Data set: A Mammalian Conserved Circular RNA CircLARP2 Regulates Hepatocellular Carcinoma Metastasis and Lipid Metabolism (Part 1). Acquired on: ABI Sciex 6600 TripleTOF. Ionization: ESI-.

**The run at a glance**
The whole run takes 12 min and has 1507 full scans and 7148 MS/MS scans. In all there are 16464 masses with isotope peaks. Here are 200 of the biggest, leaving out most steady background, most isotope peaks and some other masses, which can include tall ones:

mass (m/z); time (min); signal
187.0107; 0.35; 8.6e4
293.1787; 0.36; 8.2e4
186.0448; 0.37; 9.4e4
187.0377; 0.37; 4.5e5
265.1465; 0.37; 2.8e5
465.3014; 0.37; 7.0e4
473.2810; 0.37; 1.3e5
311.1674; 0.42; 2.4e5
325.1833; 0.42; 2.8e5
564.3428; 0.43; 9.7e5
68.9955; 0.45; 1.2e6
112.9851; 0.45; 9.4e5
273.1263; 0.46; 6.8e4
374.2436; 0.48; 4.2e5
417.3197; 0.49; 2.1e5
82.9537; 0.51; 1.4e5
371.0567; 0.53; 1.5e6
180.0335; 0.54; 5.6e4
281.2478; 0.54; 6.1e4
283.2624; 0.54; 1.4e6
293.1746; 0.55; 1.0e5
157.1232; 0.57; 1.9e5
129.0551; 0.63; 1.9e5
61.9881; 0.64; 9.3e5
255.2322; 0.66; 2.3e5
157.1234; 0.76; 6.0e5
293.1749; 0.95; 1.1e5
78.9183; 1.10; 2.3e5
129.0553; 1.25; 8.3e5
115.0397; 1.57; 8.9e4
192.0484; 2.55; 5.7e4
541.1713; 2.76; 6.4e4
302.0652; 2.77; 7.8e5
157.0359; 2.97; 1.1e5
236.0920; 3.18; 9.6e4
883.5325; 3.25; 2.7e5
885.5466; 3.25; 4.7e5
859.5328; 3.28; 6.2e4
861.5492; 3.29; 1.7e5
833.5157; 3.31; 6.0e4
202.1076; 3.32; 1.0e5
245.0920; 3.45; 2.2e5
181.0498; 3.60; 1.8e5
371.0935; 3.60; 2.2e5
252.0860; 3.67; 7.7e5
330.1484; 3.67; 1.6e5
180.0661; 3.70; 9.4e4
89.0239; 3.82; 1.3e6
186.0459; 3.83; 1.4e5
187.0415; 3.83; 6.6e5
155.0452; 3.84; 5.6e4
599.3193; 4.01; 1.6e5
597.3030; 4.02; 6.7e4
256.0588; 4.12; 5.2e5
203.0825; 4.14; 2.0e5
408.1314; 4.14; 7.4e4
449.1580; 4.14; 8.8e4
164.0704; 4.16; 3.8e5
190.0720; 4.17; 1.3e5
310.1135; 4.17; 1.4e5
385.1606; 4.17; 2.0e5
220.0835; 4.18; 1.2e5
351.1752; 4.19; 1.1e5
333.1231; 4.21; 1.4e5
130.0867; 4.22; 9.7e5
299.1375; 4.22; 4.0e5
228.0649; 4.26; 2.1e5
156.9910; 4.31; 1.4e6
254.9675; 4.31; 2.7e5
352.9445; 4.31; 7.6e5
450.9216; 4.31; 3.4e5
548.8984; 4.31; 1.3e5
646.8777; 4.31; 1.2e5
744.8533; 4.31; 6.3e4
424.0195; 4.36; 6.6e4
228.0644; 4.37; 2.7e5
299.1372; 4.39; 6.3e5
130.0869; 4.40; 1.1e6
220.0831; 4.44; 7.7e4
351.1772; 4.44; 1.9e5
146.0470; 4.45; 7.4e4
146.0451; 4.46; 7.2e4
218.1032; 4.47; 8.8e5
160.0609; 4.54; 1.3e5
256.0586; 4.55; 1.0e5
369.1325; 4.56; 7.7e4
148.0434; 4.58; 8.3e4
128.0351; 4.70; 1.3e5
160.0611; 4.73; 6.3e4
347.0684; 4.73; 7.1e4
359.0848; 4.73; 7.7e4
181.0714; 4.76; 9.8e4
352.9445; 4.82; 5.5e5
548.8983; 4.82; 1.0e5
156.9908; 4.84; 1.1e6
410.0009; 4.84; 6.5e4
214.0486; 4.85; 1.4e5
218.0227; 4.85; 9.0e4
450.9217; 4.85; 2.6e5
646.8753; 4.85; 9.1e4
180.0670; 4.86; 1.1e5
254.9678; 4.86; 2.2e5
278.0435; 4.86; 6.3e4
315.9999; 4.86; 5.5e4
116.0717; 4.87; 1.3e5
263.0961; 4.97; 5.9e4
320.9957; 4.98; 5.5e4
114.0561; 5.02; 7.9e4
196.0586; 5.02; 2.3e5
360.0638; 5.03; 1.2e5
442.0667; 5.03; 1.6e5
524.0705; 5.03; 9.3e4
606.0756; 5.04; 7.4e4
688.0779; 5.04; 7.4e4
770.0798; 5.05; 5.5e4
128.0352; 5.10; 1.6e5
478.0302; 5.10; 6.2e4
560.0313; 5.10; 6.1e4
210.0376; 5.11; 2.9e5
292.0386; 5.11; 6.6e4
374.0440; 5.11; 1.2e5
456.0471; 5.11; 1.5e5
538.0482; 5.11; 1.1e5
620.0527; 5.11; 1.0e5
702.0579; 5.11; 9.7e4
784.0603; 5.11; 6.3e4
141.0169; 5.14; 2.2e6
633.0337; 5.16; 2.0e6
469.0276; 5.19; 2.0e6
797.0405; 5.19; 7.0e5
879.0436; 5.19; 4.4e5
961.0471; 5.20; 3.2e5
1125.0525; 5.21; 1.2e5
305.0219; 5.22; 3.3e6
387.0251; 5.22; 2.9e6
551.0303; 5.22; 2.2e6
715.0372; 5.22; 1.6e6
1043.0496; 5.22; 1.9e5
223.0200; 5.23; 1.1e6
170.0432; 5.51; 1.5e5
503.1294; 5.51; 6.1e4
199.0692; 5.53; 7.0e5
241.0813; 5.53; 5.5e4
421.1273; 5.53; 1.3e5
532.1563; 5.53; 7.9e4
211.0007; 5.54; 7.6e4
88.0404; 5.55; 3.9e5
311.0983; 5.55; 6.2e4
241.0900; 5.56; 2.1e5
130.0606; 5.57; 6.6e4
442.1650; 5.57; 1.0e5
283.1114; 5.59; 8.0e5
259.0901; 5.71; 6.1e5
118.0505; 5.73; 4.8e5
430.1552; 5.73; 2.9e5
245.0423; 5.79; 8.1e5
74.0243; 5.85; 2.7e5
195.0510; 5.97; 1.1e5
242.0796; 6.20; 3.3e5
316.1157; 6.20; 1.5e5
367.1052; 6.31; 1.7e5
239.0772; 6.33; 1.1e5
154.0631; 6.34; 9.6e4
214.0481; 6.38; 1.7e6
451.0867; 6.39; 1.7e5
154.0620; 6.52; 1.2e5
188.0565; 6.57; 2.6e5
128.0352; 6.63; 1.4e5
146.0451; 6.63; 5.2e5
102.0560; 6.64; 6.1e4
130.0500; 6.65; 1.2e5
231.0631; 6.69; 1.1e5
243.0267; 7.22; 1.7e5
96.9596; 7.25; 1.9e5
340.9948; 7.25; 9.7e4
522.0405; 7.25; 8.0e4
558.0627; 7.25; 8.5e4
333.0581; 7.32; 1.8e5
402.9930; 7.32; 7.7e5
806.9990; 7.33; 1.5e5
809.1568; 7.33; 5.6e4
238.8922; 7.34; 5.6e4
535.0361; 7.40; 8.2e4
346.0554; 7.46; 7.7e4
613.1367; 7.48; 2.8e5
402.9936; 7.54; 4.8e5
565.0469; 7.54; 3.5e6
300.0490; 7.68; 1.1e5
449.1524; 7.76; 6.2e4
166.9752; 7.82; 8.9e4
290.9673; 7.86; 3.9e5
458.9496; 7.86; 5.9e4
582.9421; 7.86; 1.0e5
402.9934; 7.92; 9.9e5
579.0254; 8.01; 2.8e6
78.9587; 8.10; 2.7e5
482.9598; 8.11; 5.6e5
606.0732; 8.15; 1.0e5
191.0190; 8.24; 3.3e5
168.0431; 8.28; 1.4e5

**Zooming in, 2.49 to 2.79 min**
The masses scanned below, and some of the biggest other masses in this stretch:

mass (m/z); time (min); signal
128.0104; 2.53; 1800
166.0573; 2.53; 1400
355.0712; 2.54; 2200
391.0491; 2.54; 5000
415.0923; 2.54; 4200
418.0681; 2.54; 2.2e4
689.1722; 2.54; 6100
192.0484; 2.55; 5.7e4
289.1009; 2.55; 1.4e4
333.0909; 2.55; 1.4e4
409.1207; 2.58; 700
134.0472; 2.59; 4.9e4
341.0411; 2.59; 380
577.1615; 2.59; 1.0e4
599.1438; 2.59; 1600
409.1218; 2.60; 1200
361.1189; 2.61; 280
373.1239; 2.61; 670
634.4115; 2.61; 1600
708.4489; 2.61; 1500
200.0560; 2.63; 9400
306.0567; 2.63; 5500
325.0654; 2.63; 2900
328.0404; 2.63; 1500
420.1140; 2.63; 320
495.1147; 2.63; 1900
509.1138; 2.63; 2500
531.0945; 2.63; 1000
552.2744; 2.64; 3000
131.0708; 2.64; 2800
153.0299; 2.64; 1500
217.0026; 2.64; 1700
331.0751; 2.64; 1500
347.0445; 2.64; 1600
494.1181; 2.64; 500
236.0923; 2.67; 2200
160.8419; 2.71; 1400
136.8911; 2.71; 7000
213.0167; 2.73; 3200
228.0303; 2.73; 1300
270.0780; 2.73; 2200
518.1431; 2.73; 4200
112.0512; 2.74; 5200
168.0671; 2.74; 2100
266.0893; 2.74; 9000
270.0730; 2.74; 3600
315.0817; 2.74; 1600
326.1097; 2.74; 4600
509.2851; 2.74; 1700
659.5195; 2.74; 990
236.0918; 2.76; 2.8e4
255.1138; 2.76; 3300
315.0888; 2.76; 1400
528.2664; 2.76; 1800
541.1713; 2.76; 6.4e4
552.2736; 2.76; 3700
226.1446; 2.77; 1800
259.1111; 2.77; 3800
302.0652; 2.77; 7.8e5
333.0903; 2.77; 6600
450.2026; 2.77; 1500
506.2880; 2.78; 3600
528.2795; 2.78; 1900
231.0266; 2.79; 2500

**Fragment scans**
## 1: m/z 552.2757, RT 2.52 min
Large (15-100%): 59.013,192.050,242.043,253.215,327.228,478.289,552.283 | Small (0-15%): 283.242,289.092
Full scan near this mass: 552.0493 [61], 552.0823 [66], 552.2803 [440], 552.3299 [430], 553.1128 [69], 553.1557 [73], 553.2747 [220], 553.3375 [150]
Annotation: Candidate ion formulas, none certain: C28H43NO8P-, score 0.15. By mass alone: 59.013 C2H3O2-. The spectrum may be mixed.

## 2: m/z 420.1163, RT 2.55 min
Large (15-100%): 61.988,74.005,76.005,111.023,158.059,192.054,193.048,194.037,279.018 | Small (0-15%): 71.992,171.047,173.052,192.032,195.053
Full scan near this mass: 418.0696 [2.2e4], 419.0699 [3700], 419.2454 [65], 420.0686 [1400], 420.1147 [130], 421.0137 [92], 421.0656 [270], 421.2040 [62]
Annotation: No annotation. The spectrum may be mixed.

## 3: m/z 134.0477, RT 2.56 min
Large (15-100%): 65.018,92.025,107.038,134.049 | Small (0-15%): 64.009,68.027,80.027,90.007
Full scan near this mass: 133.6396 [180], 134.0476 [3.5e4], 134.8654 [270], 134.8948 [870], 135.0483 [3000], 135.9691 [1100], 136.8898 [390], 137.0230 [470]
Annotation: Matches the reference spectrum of Adenine. Formula C5H5N5, ion [M-H]-, structure Nc1ncnc2[nH]cnc12. Belongs to Organoheterocyclic compounds / Imidazopyrimidines.
Fragment ions:
  92.025 C4H2N3-

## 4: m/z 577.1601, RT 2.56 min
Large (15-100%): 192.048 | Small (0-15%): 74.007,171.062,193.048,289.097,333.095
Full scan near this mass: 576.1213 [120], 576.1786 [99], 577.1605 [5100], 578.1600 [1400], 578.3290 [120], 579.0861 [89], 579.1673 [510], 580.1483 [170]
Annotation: Candidate ion formulas, none certain: C34H26FN2O4S-, score 0.36.

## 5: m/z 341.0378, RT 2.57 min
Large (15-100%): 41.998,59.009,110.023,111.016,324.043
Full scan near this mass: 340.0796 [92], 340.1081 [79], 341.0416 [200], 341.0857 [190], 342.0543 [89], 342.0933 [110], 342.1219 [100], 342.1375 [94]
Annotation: Best ion formula, uncertain: C12H13N4O4S2-. Estimated probability 0.52.
Fragment ions:
  41.998 CNO-

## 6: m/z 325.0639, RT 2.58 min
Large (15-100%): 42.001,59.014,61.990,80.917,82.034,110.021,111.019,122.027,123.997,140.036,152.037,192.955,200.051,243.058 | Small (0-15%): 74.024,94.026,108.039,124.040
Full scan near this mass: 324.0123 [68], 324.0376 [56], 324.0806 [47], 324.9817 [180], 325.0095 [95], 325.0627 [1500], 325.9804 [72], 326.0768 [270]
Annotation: By mass alone: 111.019 C4H3N2O2-, 74.024 C2H4NO2-, 59.014 C2H3O2-.

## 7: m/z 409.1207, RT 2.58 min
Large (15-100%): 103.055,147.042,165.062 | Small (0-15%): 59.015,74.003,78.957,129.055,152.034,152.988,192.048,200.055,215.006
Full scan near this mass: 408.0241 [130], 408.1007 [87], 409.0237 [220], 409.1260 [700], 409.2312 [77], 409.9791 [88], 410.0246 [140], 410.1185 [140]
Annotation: Candidate ion formulas, none certain: C17H21N4O6S-, score 0.13. By mass alone: 59.015 C2H3O2-.

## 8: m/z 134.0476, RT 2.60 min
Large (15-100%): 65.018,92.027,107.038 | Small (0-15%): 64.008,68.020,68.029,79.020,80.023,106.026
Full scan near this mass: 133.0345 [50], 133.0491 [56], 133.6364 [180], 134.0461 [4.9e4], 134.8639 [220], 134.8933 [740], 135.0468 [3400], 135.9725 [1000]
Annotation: [M-H]- of Adenine (C5H5N5); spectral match. Nc1ncnc2[nH]cnc12.
Fragment ions:
  92.027 C4H2N3-

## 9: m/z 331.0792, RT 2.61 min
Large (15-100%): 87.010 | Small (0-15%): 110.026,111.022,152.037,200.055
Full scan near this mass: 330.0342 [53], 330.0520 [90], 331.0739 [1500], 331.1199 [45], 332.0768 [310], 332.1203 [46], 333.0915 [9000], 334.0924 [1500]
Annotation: Best ion formula, uncertain: C12H15N2O9-. Estimated probability 0.67.
Fragment ions:
  110.026 C5H4NO2-
  87.010 C3H3O3-

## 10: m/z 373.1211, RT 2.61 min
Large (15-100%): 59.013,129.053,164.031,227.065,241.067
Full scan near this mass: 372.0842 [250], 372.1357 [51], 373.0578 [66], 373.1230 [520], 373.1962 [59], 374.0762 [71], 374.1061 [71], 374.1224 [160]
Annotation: Losses from the precursor: C6H10O4 to 227.065. By mass alone: 59.013 C2H3O2-.

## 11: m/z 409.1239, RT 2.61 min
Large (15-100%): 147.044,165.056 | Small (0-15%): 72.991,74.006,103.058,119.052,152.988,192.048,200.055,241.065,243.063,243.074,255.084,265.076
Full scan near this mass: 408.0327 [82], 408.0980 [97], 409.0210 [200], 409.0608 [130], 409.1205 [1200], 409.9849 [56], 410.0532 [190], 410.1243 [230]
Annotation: Unassigned.

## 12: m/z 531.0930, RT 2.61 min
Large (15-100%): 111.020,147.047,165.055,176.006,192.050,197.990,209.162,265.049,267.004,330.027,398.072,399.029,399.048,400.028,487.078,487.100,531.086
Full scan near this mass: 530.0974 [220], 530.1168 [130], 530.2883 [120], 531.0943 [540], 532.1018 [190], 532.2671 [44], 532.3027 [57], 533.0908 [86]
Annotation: Candidate ion formulas, none certain: C20H23N2O13S-, score 0.36. Losses from the precursor: CO2 to 487.100, C5H8O4 to 399.048.

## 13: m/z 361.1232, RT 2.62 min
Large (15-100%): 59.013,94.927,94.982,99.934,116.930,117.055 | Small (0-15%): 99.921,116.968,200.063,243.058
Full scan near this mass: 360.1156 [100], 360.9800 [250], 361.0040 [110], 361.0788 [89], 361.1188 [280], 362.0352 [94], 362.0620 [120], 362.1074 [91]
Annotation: By mass alone: 117.055 C5H9O3-, 59.013 C2H3O2-.

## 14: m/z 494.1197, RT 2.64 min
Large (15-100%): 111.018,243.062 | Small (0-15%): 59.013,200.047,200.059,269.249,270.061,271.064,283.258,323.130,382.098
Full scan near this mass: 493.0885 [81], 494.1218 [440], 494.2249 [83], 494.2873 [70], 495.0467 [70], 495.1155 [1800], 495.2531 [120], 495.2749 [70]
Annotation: By mass alone: 111.018 C4H3N2O2-, 59.013 C2H3O2-. The spectrum may be mixed.

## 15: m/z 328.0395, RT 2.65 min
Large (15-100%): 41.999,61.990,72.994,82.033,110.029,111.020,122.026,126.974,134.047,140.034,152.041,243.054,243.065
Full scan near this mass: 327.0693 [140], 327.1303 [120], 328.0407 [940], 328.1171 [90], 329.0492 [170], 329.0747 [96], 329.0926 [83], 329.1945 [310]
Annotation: Candidate ion formulas, none certain: C15H10N3O4S-, score 0.64. If C15H10N3O4S-: assigned ions: 122.026 C6H4NO2-, 111.020 C4H3N2O2-, 72.994 C2HO3-, 41.999 CNO-.

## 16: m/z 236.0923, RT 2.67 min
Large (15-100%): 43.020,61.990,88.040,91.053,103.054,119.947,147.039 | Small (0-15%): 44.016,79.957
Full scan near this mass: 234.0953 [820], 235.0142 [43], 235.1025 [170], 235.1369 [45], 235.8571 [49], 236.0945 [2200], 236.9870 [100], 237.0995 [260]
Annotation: Composition C12H14NO4-; not identified further. A better scan would help confirm this. Estimated probability 0.92.
Fragment ions:
  103.054 C8H7-
  88.040 C3H6NO2-
  43.020 C2H3O-

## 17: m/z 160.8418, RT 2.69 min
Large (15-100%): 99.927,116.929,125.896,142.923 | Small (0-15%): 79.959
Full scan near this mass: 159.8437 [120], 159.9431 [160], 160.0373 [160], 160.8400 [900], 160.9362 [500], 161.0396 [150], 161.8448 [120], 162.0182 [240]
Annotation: Likely inorganic or metal-containing ion. A better scan would help confirm this. Estimated probability 0.78.

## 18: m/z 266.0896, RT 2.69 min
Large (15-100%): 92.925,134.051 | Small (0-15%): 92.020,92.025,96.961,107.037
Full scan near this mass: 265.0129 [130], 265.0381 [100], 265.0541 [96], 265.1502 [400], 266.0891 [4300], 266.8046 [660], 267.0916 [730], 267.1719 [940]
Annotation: Composition C10H12N5O4-; not identified further. A better scan would help confirm this. Much of the strong signal is not assigned to this ion.

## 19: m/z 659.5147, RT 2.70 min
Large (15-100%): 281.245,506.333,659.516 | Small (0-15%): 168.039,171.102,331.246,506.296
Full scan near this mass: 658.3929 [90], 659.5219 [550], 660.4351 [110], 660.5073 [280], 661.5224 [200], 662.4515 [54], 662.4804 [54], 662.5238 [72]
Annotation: Best ion formula, uncertain: C36H72N2O6P-. A better scan would help confirm this.

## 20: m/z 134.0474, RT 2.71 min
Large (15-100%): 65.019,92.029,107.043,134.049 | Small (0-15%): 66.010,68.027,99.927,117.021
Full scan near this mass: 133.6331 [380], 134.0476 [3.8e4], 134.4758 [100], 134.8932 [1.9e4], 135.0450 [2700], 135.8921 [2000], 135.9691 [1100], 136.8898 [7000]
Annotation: Composition C5H4N5-; not identified further. A better scan would help confirm this. Much of the strong signal is not assigned to this ion.

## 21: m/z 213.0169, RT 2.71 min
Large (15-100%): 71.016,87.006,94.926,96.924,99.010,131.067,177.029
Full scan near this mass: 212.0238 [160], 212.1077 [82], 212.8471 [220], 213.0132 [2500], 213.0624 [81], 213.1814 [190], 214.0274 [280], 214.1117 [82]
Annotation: By mass alone: 99.010 C4H3O3-, 71.016 C3H3O2-.

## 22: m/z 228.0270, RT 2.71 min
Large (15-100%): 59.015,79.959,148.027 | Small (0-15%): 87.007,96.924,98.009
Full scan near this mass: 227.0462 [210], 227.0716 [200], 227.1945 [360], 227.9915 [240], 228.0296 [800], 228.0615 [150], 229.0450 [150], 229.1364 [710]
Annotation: Candidate ion formulas, none certain: C7H6N3O6-, score 0.34. Losses from the precursor: C2H8NO4P to 87.007. By mass alone: 87.007 C3H3O3-, 59.015 C2H3O2-.

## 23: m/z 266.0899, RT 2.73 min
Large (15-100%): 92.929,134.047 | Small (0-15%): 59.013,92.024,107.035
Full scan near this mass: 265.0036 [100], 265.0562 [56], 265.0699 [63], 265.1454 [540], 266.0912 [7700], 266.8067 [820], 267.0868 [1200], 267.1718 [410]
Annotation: Likely Adenosine, Nc1ncnc2c1ncn2C1OC(CO)C(O)C1O (C10H13N5O4, [M-H]-). Estimated probability 0.77.
Ranked candidates for C10H13N5O4 [M-H]-:
  Adenosine, Nc1ncnc2c1ncn2C1OC(CO)C(O)C1O (0.77)
  something else (0.23)
Fragment ions:
  134.047 C5H4N5- deprotonated adenine
  92.024 C4H2N3-
  59.013 C2H3O2-

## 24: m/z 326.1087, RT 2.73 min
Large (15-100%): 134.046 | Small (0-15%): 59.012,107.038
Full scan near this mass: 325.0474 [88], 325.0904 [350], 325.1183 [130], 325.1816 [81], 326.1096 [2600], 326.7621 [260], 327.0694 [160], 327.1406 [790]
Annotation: Elutes with scan 23, and together they fit one molecule, C10H13N5O4, as [M-H]- there and [M+CH3COO]- here. Likely Adenosine, Nc1ncnc2c1ncn2C1OC(CO)C(O)C1O (C10H13N5O4, [M+CH3COO]-). Estimated probability 0.72. Class: Purine nucleosides.
Ranked candidates for C10H13N5O4 [M+CH3COO]-:
  Adenosine, Nc1ncnc2c1ncn2C1OC(CO)C(O)C1O (0.72)
  something else (0.28)

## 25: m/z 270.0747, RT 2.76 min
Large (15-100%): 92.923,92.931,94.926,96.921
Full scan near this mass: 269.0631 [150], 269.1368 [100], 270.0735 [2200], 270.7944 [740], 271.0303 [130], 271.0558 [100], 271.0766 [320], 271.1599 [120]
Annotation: Best ion formula, uncertain: C9H17ClNO6-. This ion alone may not settle the call. Much of the strong signal is not assigned to this ion.

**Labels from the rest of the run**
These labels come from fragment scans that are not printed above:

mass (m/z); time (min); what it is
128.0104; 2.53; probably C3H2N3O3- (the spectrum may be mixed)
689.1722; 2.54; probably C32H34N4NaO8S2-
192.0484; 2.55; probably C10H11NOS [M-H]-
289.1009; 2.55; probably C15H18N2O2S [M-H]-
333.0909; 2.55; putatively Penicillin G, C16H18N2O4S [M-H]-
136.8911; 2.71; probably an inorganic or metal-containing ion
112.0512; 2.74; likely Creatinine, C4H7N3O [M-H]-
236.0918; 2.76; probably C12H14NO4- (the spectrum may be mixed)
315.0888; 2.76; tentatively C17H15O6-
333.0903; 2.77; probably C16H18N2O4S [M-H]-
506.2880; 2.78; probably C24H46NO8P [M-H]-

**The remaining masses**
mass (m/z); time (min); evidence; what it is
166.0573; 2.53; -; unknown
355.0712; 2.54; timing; probably [M+Na-2H]- of the molecule that gives 333.0909 (putatively Penicillin G)
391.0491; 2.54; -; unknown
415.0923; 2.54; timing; probably [M-H+CH3COONa]- of the molecule that gives 333.0909 (putatively Penicillin G)
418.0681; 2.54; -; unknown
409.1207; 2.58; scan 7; unknown
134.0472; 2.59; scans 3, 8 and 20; putatively Adenine, C5H5N5 [M-H]-
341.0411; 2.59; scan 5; tentatively C12H13N4O4S2-
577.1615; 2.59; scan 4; unknown
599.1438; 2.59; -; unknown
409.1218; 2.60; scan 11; unknown
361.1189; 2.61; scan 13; unknown
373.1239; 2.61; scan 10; unknown
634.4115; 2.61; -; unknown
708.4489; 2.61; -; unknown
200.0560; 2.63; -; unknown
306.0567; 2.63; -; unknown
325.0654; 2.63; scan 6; unknown
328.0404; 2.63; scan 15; unknown
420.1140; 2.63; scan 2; unknown
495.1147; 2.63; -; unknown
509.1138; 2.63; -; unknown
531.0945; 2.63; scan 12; unknown
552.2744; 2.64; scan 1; unknown
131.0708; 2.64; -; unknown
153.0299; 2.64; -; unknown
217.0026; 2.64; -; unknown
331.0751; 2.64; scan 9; tentatively C12H15N2O9-
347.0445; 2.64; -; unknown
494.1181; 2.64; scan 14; unknown
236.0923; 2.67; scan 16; probably C12H14NO4-
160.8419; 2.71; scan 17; probably an inorganic or metal-containing ion
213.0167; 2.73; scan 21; unknown
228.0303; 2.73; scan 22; unknown
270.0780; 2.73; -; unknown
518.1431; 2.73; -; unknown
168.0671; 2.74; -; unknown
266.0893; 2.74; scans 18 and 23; likely Adenosine, C10H13N5O4 [M-H]-
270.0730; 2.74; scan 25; tentatively C9H17ClNO6- (the spectrum may be mixed)
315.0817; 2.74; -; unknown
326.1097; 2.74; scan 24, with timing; probably [M+CH3COO]- of the molecule that gives 266.0893 (likely Adenosine)
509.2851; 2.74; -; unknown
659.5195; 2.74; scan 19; tentatively C36H72N2O6P-
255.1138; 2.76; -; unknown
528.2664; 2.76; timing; probably [M+Na-2H]- of the molecule that gives 506.2880 (C24H46NO8P)
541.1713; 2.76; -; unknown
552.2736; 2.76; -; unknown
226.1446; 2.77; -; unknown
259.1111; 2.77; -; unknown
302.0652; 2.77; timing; probably [M+Cl]- of the molecule that gives 266.0893 (likely Adenosine)
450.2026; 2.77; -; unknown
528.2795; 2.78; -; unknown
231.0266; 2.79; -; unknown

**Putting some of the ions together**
- At 2.55 min, 3 masses probably come from one molecule, putatively Penicillin G (C16H18N2O4S): 333.0909 [M-H]-, 355.0712 [M+Na-2H]- and 415.0923 [M-H+CH3COONa]-.
- At 2.74 min, 3 masses probably come from one molecule, likely Adenosine (C10H13N5O4): 266.0893 [M-H]-, 326.1097 [M+CH3COO]- and 302.0652 [M+Cl]-.
- At 2.78 min, 2 masses probably come from one molecule, C24H46NO8P: 506.2880 [M-H]- and 528.2664 [M+Na-2H]-.